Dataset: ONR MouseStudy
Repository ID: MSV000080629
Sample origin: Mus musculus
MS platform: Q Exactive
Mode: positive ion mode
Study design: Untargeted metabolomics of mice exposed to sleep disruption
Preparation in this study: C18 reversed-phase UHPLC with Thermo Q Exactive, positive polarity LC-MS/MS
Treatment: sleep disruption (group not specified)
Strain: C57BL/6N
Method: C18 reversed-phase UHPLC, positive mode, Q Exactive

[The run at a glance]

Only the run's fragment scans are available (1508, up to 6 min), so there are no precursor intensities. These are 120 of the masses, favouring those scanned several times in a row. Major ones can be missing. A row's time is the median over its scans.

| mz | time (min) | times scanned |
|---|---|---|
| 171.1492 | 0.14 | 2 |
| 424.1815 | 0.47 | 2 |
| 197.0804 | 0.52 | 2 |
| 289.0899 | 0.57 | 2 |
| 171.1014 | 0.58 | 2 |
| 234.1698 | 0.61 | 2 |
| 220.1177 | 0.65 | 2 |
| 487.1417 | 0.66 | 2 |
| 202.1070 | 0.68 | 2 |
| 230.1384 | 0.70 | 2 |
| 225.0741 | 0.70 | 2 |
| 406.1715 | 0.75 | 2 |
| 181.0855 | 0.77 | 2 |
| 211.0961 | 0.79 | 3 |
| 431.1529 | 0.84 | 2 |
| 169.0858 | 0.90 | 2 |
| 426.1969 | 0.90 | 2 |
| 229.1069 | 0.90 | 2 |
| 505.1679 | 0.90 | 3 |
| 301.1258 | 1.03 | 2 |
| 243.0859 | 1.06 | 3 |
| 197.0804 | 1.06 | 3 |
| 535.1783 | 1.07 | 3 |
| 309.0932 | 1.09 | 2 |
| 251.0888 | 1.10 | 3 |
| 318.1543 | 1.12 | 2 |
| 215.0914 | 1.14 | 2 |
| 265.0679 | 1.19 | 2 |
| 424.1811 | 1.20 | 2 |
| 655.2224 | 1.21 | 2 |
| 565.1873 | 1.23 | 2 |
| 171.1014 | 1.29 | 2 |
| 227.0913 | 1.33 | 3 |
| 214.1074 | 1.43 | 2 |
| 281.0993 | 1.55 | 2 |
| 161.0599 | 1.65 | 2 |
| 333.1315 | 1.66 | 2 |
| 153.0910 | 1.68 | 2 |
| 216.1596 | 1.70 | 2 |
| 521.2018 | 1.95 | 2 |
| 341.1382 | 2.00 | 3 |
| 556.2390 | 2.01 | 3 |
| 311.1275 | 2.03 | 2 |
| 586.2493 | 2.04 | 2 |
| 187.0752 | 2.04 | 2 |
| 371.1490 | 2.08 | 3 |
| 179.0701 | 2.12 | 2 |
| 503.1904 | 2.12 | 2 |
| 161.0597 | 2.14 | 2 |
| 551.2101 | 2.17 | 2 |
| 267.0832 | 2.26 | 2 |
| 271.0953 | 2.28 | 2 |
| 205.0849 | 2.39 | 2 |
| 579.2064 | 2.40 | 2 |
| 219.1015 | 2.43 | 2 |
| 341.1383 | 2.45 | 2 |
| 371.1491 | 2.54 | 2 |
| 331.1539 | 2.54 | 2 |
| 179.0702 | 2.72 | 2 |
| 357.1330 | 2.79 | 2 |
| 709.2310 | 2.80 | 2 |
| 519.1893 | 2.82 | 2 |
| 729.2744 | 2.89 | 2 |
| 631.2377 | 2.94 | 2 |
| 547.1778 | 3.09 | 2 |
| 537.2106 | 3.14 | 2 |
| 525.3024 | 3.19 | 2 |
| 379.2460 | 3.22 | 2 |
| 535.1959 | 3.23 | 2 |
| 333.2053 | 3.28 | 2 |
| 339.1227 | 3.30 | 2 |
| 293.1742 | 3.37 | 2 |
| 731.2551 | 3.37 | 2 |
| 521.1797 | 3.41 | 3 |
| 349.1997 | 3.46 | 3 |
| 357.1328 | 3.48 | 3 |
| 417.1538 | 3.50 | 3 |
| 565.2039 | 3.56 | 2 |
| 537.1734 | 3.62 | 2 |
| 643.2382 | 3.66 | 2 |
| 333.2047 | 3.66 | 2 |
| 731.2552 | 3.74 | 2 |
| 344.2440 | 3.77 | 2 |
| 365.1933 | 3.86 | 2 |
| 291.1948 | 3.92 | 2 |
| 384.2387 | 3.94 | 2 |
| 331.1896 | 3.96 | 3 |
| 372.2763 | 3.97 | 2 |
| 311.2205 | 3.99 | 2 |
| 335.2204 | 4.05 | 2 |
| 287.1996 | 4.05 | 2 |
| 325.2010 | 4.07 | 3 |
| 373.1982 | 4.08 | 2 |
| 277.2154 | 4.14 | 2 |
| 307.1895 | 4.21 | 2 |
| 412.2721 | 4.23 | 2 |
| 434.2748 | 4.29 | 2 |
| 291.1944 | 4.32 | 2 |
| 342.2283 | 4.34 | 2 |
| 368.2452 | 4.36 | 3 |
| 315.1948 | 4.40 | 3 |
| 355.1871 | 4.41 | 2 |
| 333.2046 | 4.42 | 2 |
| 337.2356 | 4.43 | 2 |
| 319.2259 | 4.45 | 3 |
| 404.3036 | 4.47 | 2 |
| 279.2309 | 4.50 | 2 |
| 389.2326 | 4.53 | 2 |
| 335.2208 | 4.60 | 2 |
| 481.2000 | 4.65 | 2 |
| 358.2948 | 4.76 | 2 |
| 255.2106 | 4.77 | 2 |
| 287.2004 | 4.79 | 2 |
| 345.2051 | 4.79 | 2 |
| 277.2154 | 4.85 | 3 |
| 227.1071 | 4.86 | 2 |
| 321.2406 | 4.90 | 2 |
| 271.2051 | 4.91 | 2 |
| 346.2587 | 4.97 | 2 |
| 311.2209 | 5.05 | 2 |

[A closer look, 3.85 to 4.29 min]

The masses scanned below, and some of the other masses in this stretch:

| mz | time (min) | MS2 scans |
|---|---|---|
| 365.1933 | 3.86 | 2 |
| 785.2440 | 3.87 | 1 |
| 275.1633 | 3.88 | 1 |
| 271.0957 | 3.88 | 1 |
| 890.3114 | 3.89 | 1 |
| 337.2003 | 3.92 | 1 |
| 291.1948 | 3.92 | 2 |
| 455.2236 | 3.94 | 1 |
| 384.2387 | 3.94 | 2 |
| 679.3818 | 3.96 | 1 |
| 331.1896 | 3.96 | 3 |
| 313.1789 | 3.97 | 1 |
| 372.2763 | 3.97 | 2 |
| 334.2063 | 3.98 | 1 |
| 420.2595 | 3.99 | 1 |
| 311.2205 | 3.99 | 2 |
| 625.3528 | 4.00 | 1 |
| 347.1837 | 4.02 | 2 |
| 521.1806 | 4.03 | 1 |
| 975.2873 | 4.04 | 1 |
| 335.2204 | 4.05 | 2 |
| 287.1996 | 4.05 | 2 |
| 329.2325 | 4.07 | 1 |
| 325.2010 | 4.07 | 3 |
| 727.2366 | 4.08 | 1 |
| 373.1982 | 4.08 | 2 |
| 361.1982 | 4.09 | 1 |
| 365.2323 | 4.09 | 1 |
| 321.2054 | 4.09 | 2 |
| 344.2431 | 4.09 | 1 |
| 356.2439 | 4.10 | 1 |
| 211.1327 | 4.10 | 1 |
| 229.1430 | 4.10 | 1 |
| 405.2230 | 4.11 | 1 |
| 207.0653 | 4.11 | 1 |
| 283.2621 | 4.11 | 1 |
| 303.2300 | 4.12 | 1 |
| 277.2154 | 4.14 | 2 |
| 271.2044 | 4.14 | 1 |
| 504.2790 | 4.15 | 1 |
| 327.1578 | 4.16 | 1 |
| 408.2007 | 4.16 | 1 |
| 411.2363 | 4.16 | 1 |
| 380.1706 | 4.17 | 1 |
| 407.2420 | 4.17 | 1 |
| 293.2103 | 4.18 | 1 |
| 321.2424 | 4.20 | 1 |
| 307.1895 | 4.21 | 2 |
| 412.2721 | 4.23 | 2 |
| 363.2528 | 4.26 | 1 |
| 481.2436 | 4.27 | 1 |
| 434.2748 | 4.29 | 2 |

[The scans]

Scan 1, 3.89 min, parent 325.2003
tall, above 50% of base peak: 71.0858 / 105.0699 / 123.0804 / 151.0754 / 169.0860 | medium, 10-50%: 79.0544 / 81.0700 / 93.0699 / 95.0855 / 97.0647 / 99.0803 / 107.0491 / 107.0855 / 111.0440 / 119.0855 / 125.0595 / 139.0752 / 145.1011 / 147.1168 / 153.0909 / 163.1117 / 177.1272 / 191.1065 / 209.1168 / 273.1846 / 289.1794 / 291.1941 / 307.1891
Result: Composition C18H29O5+; not identified further. Confidence 1.00.
Peak assignments:
- 71.0858: C5H11+
- 79.0544: C6H7+
- 81.0700: C6H9+
- 93.0699: C7H9+
- 95.0855: C7H11+
- 97.0647: C6H9O+
- 99.0803: C6H11O+
- 105.0699: C8H9+
- 107.0491: C7H7O+
- 107.0855: C8H11+
- 111.0440: C6H7O2+
- 119.0855: C9H11+
- 123.0804: C8H11O+
- 125.0595: C7H9O2+
- 139.0752: C8H11O2+
- 145.1011: C11H13+
- 147.1168: C11H15+
- 151.0754: C9H11O2+
- 153.0909: C9H13O2+
- 163.1117: C11H15O+
- 169.0860: C9H13O3+
- 177.1272: C12H17O+
- 191.1065: C12H15O2+
- 209.1168: C12H17O3+
- 289.1794: C18H25O3+ (2 H2O lost)
- 307.1891: C18H27O4+ (H2O lost)

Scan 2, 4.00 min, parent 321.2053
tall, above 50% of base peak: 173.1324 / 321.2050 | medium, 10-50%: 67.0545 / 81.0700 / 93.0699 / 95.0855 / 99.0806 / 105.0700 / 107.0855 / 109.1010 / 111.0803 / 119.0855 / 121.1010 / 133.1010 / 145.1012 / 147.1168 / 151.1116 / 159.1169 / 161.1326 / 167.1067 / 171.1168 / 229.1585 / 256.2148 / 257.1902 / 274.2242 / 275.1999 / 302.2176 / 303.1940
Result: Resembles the [M+H-2H2O]+ spectrum of a known compound (CC1CCC2(CO)C(C(=O)O)=CCCC2C1(C)CCC(CO)CCO, m/z 319.2268); the precursor differs by +O -CH2. 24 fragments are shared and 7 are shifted. Ion formula C19H29O4+. The link is tentative.
Peak assignments:
- 67.0545: C5H7+
- 81.0700: C6H9+
- 93.0699: C7H9+
- 95.0855: C7H11+
- 105.0700: C8H9+
- 107.0855: C8H11+
- 109.1010: C8H13+
- 111.0803: C7H11O+
- 119.0855: C9H11+
- 121.1010: C9H13+
- 133.1010: C10H13+
- 145.1012: C11H13+
- 147.1168: C11H15+
- 151.1116: C10H15O+
- 159.1169: C12H15+
- 161.1326: C12H17+
- 171.1168: C13H15+
- 173.1324: C13H17+
- 257.1902: C18H25O+ (CH2O2 + H2O lost)
- 275.1999: C18H27O2+ (CH2O2 lost)
- 303.1940: C19H27O3+ (H2O lost)
- 321.2050: precursor

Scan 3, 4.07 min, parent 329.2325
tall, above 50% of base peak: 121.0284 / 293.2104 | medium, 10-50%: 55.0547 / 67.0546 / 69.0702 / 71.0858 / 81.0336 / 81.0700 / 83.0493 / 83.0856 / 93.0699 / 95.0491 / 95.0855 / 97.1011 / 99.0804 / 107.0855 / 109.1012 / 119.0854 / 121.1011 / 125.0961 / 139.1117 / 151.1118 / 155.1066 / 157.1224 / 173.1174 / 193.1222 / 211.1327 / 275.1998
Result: Ion C18H33O5+, likely [M+H]+ of C18H32O5; structure open. Confidence 0.88.
Peak assignments:
- 55.0547: C4H7+
- 67.0546: C5H7+
- 69.0702: C5H9+
- 71.0858: C5H11+
- 81.0336: C5H5O+
- 81.0700: C6H9+
- 83.0493: C5H7O+
- 83.0856: C6H11+
- 93.0699: C7H9+
- 95.0491: C6H7O+
- 95.0855: C7H11+
- 97.1011: C7H13+
- 99.0804: C6H11O+
- 107.0855: C8H11+
- 109.1012: C8H13+
- 119.0854: C9H11+
- 121.0284: C7H5O2+
- 121.1011: C9H13+
- 125.0961: C8H13O+
- 139.1117: C9H15O+
- 151.1118: C10H15O+
- 155.1066: C9H15O2+
- 157.1224: C9H17O2+
- 173.1174: C9H17O3+
- 211.1327: C12H19O3+
- 275.1998: C18H27O2+ (3 H2O lost)
- 293.2104: C18H29O3+ (2 H2O lost)

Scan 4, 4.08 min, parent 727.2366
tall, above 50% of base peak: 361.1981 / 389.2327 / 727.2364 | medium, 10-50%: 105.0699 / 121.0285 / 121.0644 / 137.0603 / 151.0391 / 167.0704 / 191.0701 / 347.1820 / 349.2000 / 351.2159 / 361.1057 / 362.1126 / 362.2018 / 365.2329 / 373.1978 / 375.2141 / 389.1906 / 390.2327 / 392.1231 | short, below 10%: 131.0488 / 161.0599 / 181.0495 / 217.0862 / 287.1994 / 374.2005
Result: Ion C38H40NaO13+, likely [M+Na]+ of C38H40O13; structure open. This scan alone may not settle the call. Confidence 0.82.
Peak assignments:
- 105.0699: C8H9+
- 121.0285: C7H5O2+
- 131.0488: C9H7O+
- 151.0391: C8H7O3+
- 161.0599: C10H9O2+
- 167.0704: C9H11O3+
- 181.0495: C9H9O4+
- 191.0701: C11H11O3+
- 217.0862: C13H13O3+
- 347.1820: C18H28NaO5+
- 361.1981: C19H30NaO5+
- 373.1978: C20H30NaO5+
- 389.1906: C29H25O+
- 389.2327: C23H33O5+
- 727.2364: precursor

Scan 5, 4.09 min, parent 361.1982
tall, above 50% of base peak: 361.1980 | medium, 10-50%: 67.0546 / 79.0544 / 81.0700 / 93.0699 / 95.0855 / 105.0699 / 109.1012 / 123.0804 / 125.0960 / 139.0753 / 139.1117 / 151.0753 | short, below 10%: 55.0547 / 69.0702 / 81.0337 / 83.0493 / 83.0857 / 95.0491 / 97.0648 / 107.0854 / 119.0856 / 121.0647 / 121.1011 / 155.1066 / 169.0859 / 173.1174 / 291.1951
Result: Composition C19H30NaO5+; not identified further. This ion alone may not settle the call. Confidence 0.92.
Peak assignments:
- 55.0547: C4H7+
- 67.0546: C5H7+
- 69.0702: C5H9+
- 79.0544: C6H7+
- 81.0337: C5H5O+
- 81.0700: C6H9+
- 83.0493: C5H7O+
- 83.0857: C6H11+
- 93.0699: C7H9+
- 95.0491: C6H7O+
- 95.0855: C7H11+
- 97.0648: C6H9O+
- 105.0699: C8H9+
- 107.0854: C8H11+
- 109.1012: C8H13+
- 119.0856: C9H11+
- 121.1011: C9H13+
- 123.0804: C8H11O+
- 125.0960: C8H13O+
- 139.0753: C8H11O2+
- 139.1117: C9H15O+
- 151.0753: C9H11O2+
- 155.1066: C9H15O2+
- 169.0859: C9H13O3+
- 173.1174: C9H17O3+
- 291.1951: C18H27O3+ (CH3NaO2 lost)
- 361.1980: precursor

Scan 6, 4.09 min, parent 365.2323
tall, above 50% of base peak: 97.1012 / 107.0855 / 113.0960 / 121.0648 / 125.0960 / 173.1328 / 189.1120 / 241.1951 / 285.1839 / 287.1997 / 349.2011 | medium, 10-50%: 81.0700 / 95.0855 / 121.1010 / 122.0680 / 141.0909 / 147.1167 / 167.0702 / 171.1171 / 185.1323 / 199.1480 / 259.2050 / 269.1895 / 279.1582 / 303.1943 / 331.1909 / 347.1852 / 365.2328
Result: Ion C21H33O5+, likely [M+H]+ of C21H32O5; structure open. Confidence 0.75.
Peak assignments:
- 81.0700: C6H9+
- 95.0855: C7H11+
- 97.1012: C7H13+
- 107.0855: C8H11+
- 113.0960: C7H13O+
- 121.1010: C9H13+
- 125.0960: C8H13O+
- 141.0909: C8H13O2+
- 147.1167: C11H15+
- 167.0702: C9H11O3+
- 171.1171: C13H15+
- 173.1328: C13H17+
- 185.1323: C14H17+
- 189.1120: C9H17O4+
- 199.1480: C15H19+
- 241.1951: C18H25+
- 259.2050: C18H27O+
- 269.1895: C19H25O+
- 279.1582: C16H23O4+ (C5H10O lost)
- 285.1839: C19H25O2+
- 287.1997: C19H27O2+ (C2H6O3 lost)
- 303.1943: C19H27O3+ (C2H6O2 lost)
- 331.1909: C20H27O4+
- 349.2011: C20H29O5+ (CH4 lost)
- 365.2328: precursor

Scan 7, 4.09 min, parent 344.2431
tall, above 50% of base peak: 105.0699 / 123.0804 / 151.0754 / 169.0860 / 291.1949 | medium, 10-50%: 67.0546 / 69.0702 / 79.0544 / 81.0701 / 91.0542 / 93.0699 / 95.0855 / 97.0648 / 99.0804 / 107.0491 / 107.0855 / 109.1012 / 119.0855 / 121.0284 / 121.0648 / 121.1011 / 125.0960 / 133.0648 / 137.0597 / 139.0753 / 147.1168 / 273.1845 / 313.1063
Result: Ion C18H34NO5+, likely [M+NH4]+ of C18H30O5; structure open. This scan alone may not settle the call. Confidence 0.85.
Peak assignments:
- 67.0546: C5H7+
- 69.0702: C5H9+
- 79.0544: C6H7+
- 81.0701: C6H9+
- 91.0542: C7H7+
- 93.0699: C7H9+
- 95.0855: C7H11+
- 97.0648: C6H9O+
- 99.0804: C6H11O+
- 105.0699: C8H9+
- 107.0491: C7H7O+
- 107.0855: C8H11+
- 109.1012: C8H13+
- 119.0855: C9H11+
- 121.0284: C7H5O2+
- 121.1011: C9H13+
- 123.0804: C8H11O+
- 125.0960: C8H13O+
- 133.0648: C9H9O+
- 139.0753: C8H11O2+
- 147.1168: C11H15+
- 151.0754: C9H11O2+
- 169.0860: C9H13O3+
- 273.1845: C18H25O2+
- 291.1949: C18H27O3+ (2 H2O + NH3 lost)

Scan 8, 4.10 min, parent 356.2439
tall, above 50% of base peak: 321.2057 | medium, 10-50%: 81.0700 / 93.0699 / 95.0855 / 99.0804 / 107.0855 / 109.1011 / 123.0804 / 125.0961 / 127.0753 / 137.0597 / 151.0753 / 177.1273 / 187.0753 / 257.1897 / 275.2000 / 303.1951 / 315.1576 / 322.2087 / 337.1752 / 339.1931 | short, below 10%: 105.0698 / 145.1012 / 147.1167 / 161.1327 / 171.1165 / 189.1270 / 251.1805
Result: Ion C19H34NO5+, likely [M+NH4]+ of C19H30O5; structure open. Confidence 0.98.
Peak assignments:
- 81.0700: C6H9+
- 93.0699: C7H9+
- 95.0855: C7H11+
- 99.0804: C6H11O+
- 105.0698: C8H9+
- 107.0855: C8H11+
- 109.1011: C8H13+
- 123.0804: C8H11O+
- 125.0961: C8H13O+
- 127.0753: C7H11O2+
- 145.1012: C11H13+
- 147.1167: C11H15+
- 151.0753: C9H11O2+
- 161.1327: C12H17+
- 171.1165: C13H15+
- 177.1273: C12H17O+
- 187.0753: C12H11O2+
- 189.1270: C13H17O+
- 257.1897: C18H25O+
- 275.2000: C18H27O2+
- 303.1951: C19H27O3+ (2 H2O + NH3 lost)
- 321.2057: C19H29O4+ (H2O + NH3 lost)

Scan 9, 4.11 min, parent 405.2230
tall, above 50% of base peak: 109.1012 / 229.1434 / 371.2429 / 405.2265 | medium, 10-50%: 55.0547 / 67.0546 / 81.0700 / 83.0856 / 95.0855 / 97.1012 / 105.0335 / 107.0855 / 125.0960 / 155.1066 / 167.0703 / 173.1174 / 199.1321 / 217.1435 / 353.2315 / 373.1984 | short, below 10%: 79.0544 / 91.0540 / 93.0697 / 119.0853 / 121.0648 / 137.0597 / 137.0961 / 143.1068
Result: Ion C21H34NaO6+, likely [M+Na]+ of C21H34O6; structure open. Confidence 0.78.
Peak assignments:
- 55.0547: C4H7+
- 67.0546: C5H7+
- 79.0544: C6H7+
- 81.0700: C6H9+
- 83.0856: C6H11+
- 91.0540: C7H7+
- 93.0697: C7H9+
- 95.0855: C7H11+
- 97.1012: C7H13+
- 105.0335: C7H5O+
- 107.0855: C8H11+
- 109.1012: C8H13+
- 119.0853: C9H11+
- 125.0960: C8H13O+
- 137.0961: C9H13O+
- 143.1068: C8H15O2+
- 155.1066: C9H15O2+
- 167.0703: C9H11O3+
- 173.1174: C9H17O3+
- 199.1321: C11H19O3+
- 217.1435: C11H21O4+
- 229.1434: C12H21O4+
- 373.1984: C20H30NaO5+ (CH4O lost)
- 405.2265: precursor

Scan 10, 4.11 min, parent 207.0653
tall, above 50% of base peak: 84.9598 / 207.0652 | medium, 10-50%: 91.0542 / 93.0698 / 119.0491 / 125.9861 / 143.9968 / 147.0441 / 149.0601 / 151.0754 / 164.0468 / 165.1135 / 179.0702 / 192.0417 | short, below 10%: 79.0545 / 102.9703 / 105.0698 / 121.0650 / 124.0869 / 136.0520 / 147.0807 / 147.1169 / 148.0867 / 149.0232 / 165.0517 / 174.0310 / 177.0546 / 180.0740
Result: Ion C11H11O4+, likely [M+H]+ of C11H10O4; structure open. Confidence 0.94.
Peak assignments:
- 79.0545: C6H7+
- 91.0542: C7H7+
- 93.0698: C7H9+
- 105.0698: C8H9+
- 119.0491: C8H7O+ (C3H4O3 lost)
- 136.0520: C8H8O2+•
- 147.0441: C9H7O2+ (C2H4O2 lost)
- 149.0232: C8H5O3+ (C3H6O lost)
- 149.0601: C9H9O2+ (C2H2O2 lost)
- 151.0754: C9H11O2+ (C2O2 lost)
- 164.0468: C9H8O3+•
- 177.0546: C10H9O3+ (CH2O lost)
- 179.0702: C10H11O3+ (CO lost)
- 192.0417: C10H8O4+•
- 207.0652: precursor

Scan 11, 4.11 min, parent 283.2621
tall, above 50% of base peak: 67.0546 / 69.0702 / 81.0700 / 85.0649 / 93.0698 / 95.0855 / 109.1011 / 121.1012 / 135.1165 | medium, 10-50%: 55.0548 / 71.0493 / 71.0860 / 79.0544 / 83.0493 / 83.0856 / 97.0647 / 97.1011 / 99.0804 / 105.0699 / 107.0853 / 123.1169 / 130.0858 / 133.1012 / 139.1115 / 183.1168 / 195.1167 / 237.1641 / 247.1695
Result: Composition C18H35O2+; not identified further. Confidence 1.00.
Peak assignments:
- 55.0548: C4H7+
- 67.0546: C5H7+
- 69.0702: C5H9+
- 71.0493: C4H7O+
- 71.0860: C5H11+
- 79.0544: C6H7+
- 81.0700: C6H9+
- 83.0493: C5H7O+
- 83.0856: C6H11+
- 85.0649: C5H9O+
- 93.0698: C7H9+
- 95.0855: C7H11+
- 97.0647: C6H9O+
- 97.1011: C7H13+
- 99.0804: C6H11O+
- 105.0699: C8H9+
- 107.0853: C8H11+
- 109.1011: C8H13+
- 121.1012: C9H13+
- 123.1169: C9H15+
- 133.1012: C10H13+
- 135.1165: C10H15+
- 139.1115: C9H15O+

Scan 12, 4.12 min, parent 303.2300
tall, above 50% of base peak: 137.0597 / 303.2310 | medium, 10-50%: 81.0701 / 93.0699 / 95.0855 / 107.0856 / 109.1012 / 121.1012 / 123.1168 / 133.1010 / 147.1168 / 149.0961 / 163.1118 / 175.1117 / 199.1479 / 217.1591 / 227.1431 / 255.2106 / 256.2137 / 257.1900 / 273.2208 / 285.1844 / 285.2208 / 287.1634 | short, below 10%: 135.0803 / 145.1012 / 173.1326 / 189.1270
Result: Composition C20H31O2+; not identified further. Confidence 1.00.
Peak assignments:
- 81.0701: C6H9+
- 93.0699: C7H9+
- 95.0855: C7H11+
- 107.0856: C8H11+
- 109.1012: C8H13+
- 121.1012: C9H13+
- 123.1168: C9H15+
- 133.1010: C10H13+
- 135.0803: C9H11O+
- 145.1012: C11H13+
- 147.1168: C11H15+
- 149.0961: C10H13O+
- 163.1118: C11H15O+
- 173.1326: C13H17+
- 175.1117: C12H15O+
- 189.1270: C13H17O+
- 199.1479: C15H19+
- 217.1591: C15H21O+ (C5H10O lost)
- 255.2106: C19H27+ (CH4O2 lost)
- 257.1900: C18H25O+ (C2H6O lost)
- 273.2208: C19H29O+ (CH2O lost)
- 285.2208: C20H29O+ (H2O lost)
- 303.2310: precursor

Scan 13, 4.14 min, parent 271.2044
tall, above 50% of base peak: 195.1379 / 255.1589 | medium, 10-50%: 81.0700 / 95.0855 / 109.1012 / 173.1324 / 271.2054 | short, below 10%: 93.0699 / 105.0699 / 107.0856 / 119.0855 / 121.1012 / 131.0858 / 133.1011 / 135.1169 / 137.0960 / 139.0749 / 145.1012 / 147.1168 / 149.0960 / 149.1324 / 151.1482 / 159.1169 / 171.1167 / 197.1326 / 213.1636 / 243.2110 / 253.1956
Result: Tentative composition C19H27O+. Much of the strong signal is not assigned to this ion.

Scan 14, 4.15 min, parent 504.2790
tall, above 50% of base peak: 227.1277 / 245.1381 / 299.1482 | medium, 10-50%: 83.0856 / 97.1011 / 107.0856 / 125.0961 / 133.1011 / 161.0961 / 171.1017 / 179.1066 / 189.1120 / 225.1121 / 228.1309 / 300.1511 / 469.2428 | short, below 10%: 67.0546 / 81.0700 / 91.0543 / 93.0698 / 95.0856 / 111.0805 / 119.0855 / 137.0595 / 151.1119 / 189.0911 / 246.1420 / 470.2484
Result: Neutral losses: H2O + NH3 to 469.2428. Fragments with one fitting formula: 151.1119 C10H15O+, 133.1011 C10H13+, 119.0855 C9H11+, 107.0856 C8H11+, 97.1011 C7H13+, 95.0856 C7H11+, 93.0698 C7H9+, 91.0543 C7H7+, 83.0856 C6H11+, 81.0700 C6H9+, 67.0546 C5H7+. Formula candidates: C24H42NO10+ 0.49.

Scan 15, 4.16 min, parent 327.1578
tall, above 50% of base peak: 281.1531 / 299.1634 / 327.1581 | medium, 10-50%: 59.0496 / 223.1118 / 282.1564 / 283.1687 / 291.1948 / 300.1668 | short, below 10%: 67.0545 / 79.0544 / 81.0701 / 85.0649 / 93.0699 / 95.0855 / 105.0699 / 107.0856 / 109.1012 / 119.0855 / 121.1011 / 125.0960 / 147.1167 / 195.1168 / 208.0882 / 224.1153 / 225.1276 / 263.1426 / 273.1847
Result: Composition C20H23O4+; not identified further. Confidence 1.00.
Peak assignments:
- 59.0496: C3H7O+
- 67.0545: C5H7+
- 79.0544: C6H7+
- 81.0701: C6H9+
- 85.0649: C5H9O+
- 93.0699: C7H9+
- 95.0855: C7H11+
- 105.0699: C8H9+
- 107.0856: C8H11+
- 109.1012: C8H13+
- 119.0855: C9H11+
- 121.1011: C9H13+
- 125.0960: C8H13O+
- 147.1167: C11H15+
- 195.1168: C15H15+
- 223.1118: C16H15O+
- 225.1276: C16H17O+
- 263.1426: C19H19O+ (CH2O2 + H2O lost)
- 281.1531: C19H21O2+ (CH2O2 lost)
- 283.1687: C19H23O2+ (CO2 lost)
- 299.1634: C19H23O3+ (CO lost)
- 327.1581: precursor
Structure candidates, most likely first:
- 32% CC12CCCC3(C)C1=C(OC2=O)C(=O)c1cc(C(C)(C)O)ccc13 as [M+H]+
- 6% Cc1c2c3c(cc(=O)c1C)CCC14C(=O)OC(CC1C)C(C2)C34O as [M+H]+
- 5% CC1(C(=O)O)CCCC2(C)C1=C(O)C(=O)c1cc(C(C)(C)O)ccc12 as [M+H-H2O]+
- 5% Cc1cc(=O)c(C)c2c3c1CC1C4CC(C)C(CC2)(C(=O)O4)C31O as [M+H]+
- 52% other

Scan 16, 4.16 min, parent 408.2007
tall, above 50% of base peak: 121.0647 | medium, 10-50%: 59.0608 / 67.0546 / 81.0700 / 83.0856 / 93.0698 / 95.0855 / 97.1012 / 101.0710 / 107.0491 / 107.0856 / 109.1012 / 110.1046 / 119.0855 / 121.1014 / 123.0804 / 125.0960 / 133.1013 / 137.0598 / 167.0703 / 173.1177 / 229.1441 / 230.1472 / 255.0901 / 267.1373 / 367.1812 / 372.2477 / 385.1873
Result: Ion C21H30NO7+, likely [M+NH4]+ of C21H26O7; structure open. Confidence 0.82.
Peak assignments:
- 67.0546: C5H7+
- 81.0700: C6H9+
- 83.0856: C6H11+
- 93.0698: C7H9+
- 95.0855: C7H11+
- 97.1012: C7H13+
- 107.0491: C7H7O+
- 107.0856: C8H11+
- 109.1012: C8H13+
- 119.0855: C9H11+
- 121.1014: C9H13+
- 123.0804: C8H11O+
- 125.0960: C8H13O+
- 133.1013: C10H13+
- 167.0703: C9H11O3+
- 173.1177: C9H17O3+
- 229.1441: C12H21O4+
- 267.1373: C18H19O2+
Structure candidates for C21H26O7 [M+NH4]+, most likely first:
- 17% Salvinorin B, COC(=O)C1CC(O)C(=O)C2C1(C)CCC1C(=O)OC(c3ccoc3)CC12C
- 83% other

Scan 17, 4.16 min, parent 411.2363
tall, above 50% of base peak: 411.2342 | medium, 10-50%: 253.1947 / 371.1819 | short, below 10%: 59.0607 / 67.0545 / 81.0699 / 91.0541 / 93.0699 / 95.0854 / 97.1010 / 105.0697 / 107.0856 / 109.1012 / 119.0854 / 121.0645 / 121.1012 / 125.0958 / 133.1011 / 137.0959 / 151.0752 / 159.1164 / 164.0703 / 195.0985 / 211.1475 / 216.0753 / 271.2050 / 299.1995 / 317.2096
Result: Ion C20H36NaO7+, likely [M+Na]+ of C20H36O7; structure open. This scan alone may not settle the call. Confidence 0.86.
Peak assignments:
- 67.0545: C5H7+
- 81.0699: C6H9+
- 91.0541: C7H7+
- 93.0699: C7H9+
- 95.0854: C7H11+
- 97.1010: C7H13+
- 105.0697: C8H9+
- 107.0856: C8H11+
- 109.1012: C8H13+
- 119.0854: C9H11+
- 121.1012: C9H13+
- 125.0958: C8H13O+
- 133.1011: C10H13+
- 137.0959: C9H13O+
- 151.0752: C9H11O2+
- 159.1164: C12H15+
- 195.0985: C9H16NaO3+
- 211.1475: C16H19+
- 253.1947: C19H25+
- 271.2050: C19H27O+
- 411.2342: precursor

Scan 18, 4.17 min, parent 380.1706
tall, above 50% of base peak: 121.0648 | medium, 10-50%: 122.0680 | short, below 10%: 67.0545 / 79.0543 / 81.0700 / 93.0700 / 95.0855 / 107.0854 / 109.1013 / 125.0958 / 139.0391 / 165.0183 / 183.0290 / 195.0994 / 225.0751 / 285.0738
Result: Ion C19H26NO7+, likely [M+NH4]+ of C19H22O7; structure open. Confidence 0.74.
Peak assignments:
- 165.0183: C8H5O4+
- 183.0290: C8H7O5+
- 225.0751: C11H13O5+

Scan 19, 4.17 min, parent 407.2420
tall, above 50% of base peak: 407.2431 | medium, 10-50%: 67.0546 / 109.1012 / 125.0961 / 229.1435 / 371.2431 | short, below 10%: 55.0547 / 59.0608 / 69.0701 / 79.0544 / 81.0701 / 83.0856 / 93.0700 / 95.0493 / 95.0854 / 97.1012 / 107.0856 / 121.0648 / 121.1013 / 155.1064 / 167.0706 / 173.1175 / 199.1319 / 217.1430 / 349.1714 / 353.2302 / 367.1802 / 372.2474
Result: Tentative composition C21H36NaO6+. This scan alone may not settle the call. Confidence 0.55.
Peak assignments:
- 55.0547: C4H7+
- 67.0546: C5H7+
- 69.0701: C5H9+
- 79.0544: C6H7+
- 81.0701: C6H9+
- 83.0856: C6H11+
- 93.0700: C7H9+
- 95.0493: C6H7O+
- 95.0854: C7H11+
- 97.1012: C7H13+
- 107.0856: C8H11+
- 109.1012: C8H13+
- 121.1013: C9H13+
- 125.0961: C8H13O+
- 155.1064: C9H15O2+
- 167.0706: C9H11O3+
- 173.1175: C9H17O3+
- 199.1319: C11H19O3+
- 217.1430: C11H21O4+
- 229.1435: C12H21O4+
- 371.2431: C20H35O6+ (CHNa lost)
- 407.2431: precursor

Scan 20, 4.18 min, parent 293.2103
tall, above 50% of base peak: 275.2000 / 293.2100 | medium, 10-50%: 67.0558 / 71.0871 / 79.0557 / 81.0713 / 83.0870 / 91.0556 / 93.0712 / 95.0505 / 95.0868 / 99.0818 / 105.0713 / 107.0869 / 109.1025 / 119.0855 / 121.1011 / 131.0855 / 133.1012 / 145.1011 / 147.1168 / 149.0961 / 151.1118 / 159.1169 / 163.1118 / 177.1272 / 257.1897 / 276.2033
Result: Composition C18H29O3+; not identified further. This scan alone may not settle the call. Confidence 0.97.
Peak assignments:
- 119.0855: C9H11+
- 121.1011: C9H13+
- 131.0855: C10H11+
- 133.1012: C10H13+
- 145.1011: C11H13+
- 147.1168: C11H15+
- 149.0961: C10H13O+
- 151.1118: C10H15O+
- 159.1169: C12H15+
- 163.1118: C11H15O+
- 177.1272: C12H17O+
- 257.1897: C18H25O+ (2 H2O lost)
- 275.2000: C18H27O2+ (H2O lost)
- 293.2100: precursor
Structure candidates for C18H28O3 [M+H]+, most likely first:
- 9% FA 18:4+1O, CCC=CCC1C(=O)C=CC1CCCCCCCC(=O)O
- 91% other

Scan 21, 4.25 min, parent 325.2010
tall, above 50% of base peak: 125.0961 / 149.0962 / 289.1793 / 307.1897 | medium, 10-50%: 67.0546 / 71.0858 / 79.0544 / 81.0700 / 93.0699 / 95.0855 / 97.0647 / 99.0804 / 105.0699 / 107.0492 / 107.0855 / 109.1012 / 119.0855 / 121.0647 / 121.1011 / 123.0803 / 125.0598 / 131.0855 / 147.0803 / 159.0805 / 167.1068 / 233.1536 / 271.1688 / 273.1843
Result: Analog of FA 18:4;O; mass difference +31.9898, +O2. (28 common, 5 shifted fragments) Ion C18H29O5+, neutral C18H28O5. Treat the relationship as a lead only.
Peak assignments:
- 67.0546: C5H7+
- 79.0544: C6H7+
- 81.0700: C6H9+
- 93.0699: C7H9+
- 95.0855: C7H11+
- 97.0647: C6H9O+
- 105.0699: C8H9+
- 107.0492: C7H7O+
- 107.0855: C8H11+
- 109.1012: C8H13+
- 119.0855: C9H11+
- 121.1011: C9H13+
- 123.0803: C8H11O+
- 125.0598: C7H9O2+
- 125.0961: C8H13O+
- 131.0855: C10H11+
- 149.0962: C10H13O+
- 167.1068: C10H15O2+
- 289.1793: C18H25O3+ (2 H2O lost)
- 307.1897: C18H27O4+ (H2O lost)

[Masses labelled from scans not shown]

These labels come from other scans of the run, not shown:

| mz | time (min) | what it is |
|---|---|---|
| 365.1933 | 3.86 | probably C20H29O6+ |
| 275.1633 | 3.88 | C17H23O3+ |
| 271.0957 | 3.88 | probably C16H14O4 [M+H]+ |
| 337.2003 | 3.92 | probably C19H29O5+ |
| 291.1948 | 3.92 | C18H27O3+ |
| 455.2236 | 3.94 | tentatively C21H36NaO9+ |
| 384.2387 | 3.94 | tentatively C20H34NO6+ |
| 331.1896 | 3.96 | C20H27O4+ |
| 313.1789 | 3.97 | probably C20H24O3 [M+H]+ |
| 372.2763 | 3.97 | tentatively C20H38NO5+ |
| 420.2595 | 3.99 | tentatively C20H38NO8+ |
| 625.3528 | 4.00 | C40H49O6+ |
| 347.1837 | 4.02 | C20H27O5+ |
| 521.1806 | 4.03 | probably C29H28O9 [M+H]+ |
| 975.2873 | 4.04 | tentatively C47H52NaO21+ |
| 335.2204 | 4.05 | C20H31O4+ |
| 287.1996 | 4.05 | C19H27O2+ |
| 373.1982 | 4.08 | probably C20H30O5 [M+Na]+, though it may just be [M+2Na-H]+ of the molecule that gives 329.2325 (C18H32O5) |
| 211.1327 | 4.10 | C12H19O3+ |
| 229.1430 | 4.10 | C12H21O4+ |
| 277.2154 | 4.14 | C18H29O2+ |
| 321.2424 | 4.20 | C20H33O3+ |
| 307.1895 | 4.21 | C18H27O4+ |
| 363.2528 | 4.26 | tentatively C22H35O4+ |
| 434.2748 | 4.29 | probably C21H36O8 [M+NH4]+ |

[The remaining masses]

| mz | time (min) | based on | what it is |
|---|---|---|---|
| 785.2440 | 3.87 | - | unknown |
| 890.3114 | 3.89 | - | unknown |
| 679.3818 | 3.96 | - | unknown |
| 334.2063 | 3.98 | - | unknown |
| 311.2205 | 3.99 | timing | probably [M+H-H2O]+ of the molecule that gives 329.2325 (C18H32O5) |
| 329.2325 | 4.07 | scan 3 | probably C18H32O5 [M+H]+ |
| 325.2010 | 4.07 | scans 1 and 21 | C18H29O5+ |
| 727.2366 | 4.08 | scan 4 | probably C38H40O13 [M+Na]+ |
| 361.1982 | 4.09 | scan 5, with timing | probably [M+Na]+ of the molecule that gives 356.2439 (C19H30O5) |
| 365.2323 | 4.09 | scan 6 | probably C21H32O5 [M+H]+ |
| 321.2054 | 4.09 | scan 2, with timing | probably [M+H-H2O]+ of the molecule that gives 356.2439 (C19H30O5) |
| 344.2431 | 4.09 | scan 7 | probably C18H30O5 [M+NH4]+ |
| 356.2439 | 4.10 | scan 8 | probably C19H30O5 [M+NH4]+ |
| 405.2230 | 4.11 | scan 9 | probably C21H34O6 [M+Na]+ |
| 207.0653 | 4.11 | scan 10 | probably C11H10O4 [M+H]+ |
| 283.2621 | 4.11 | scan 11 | C18H35O2+ |
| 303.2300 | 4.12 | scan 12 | C20H31O2+ |
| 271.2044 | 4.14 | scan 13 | tentatively C19H27O+ (the spectrum may be mixed) |
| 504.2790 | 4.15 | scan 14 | unknown |
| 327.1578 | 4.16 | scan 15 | C20H23O4+ |
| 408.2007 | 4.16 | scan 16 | probably C21H26O7 [M+NH4]+ |
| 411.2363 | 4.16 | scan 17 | probably C20H36O7 [M+Na]+ |
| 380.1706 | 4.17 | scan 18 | probably C19H22O7 [M+NH4]+ |
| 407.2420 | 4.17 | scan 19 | tentatively C21H36NaO6+ |
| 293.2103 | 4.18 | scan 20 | probably C18H29O3+ |
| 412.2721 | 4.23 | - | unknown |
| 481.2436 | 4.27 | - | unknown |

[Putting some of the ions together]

- At 4.07 min, 2 masses probably come from one molecule, C18H32O5: 329.2325 [M+H]+ and 311.2205 [M+H-H2O]+.
- At 4.10 min, 3 masses probably come from one molecule, C19H30O5: 356.2439 [M+NH4]+, 361.1982 [M+Na]+ and 321.2054 [M+H-H2O]+.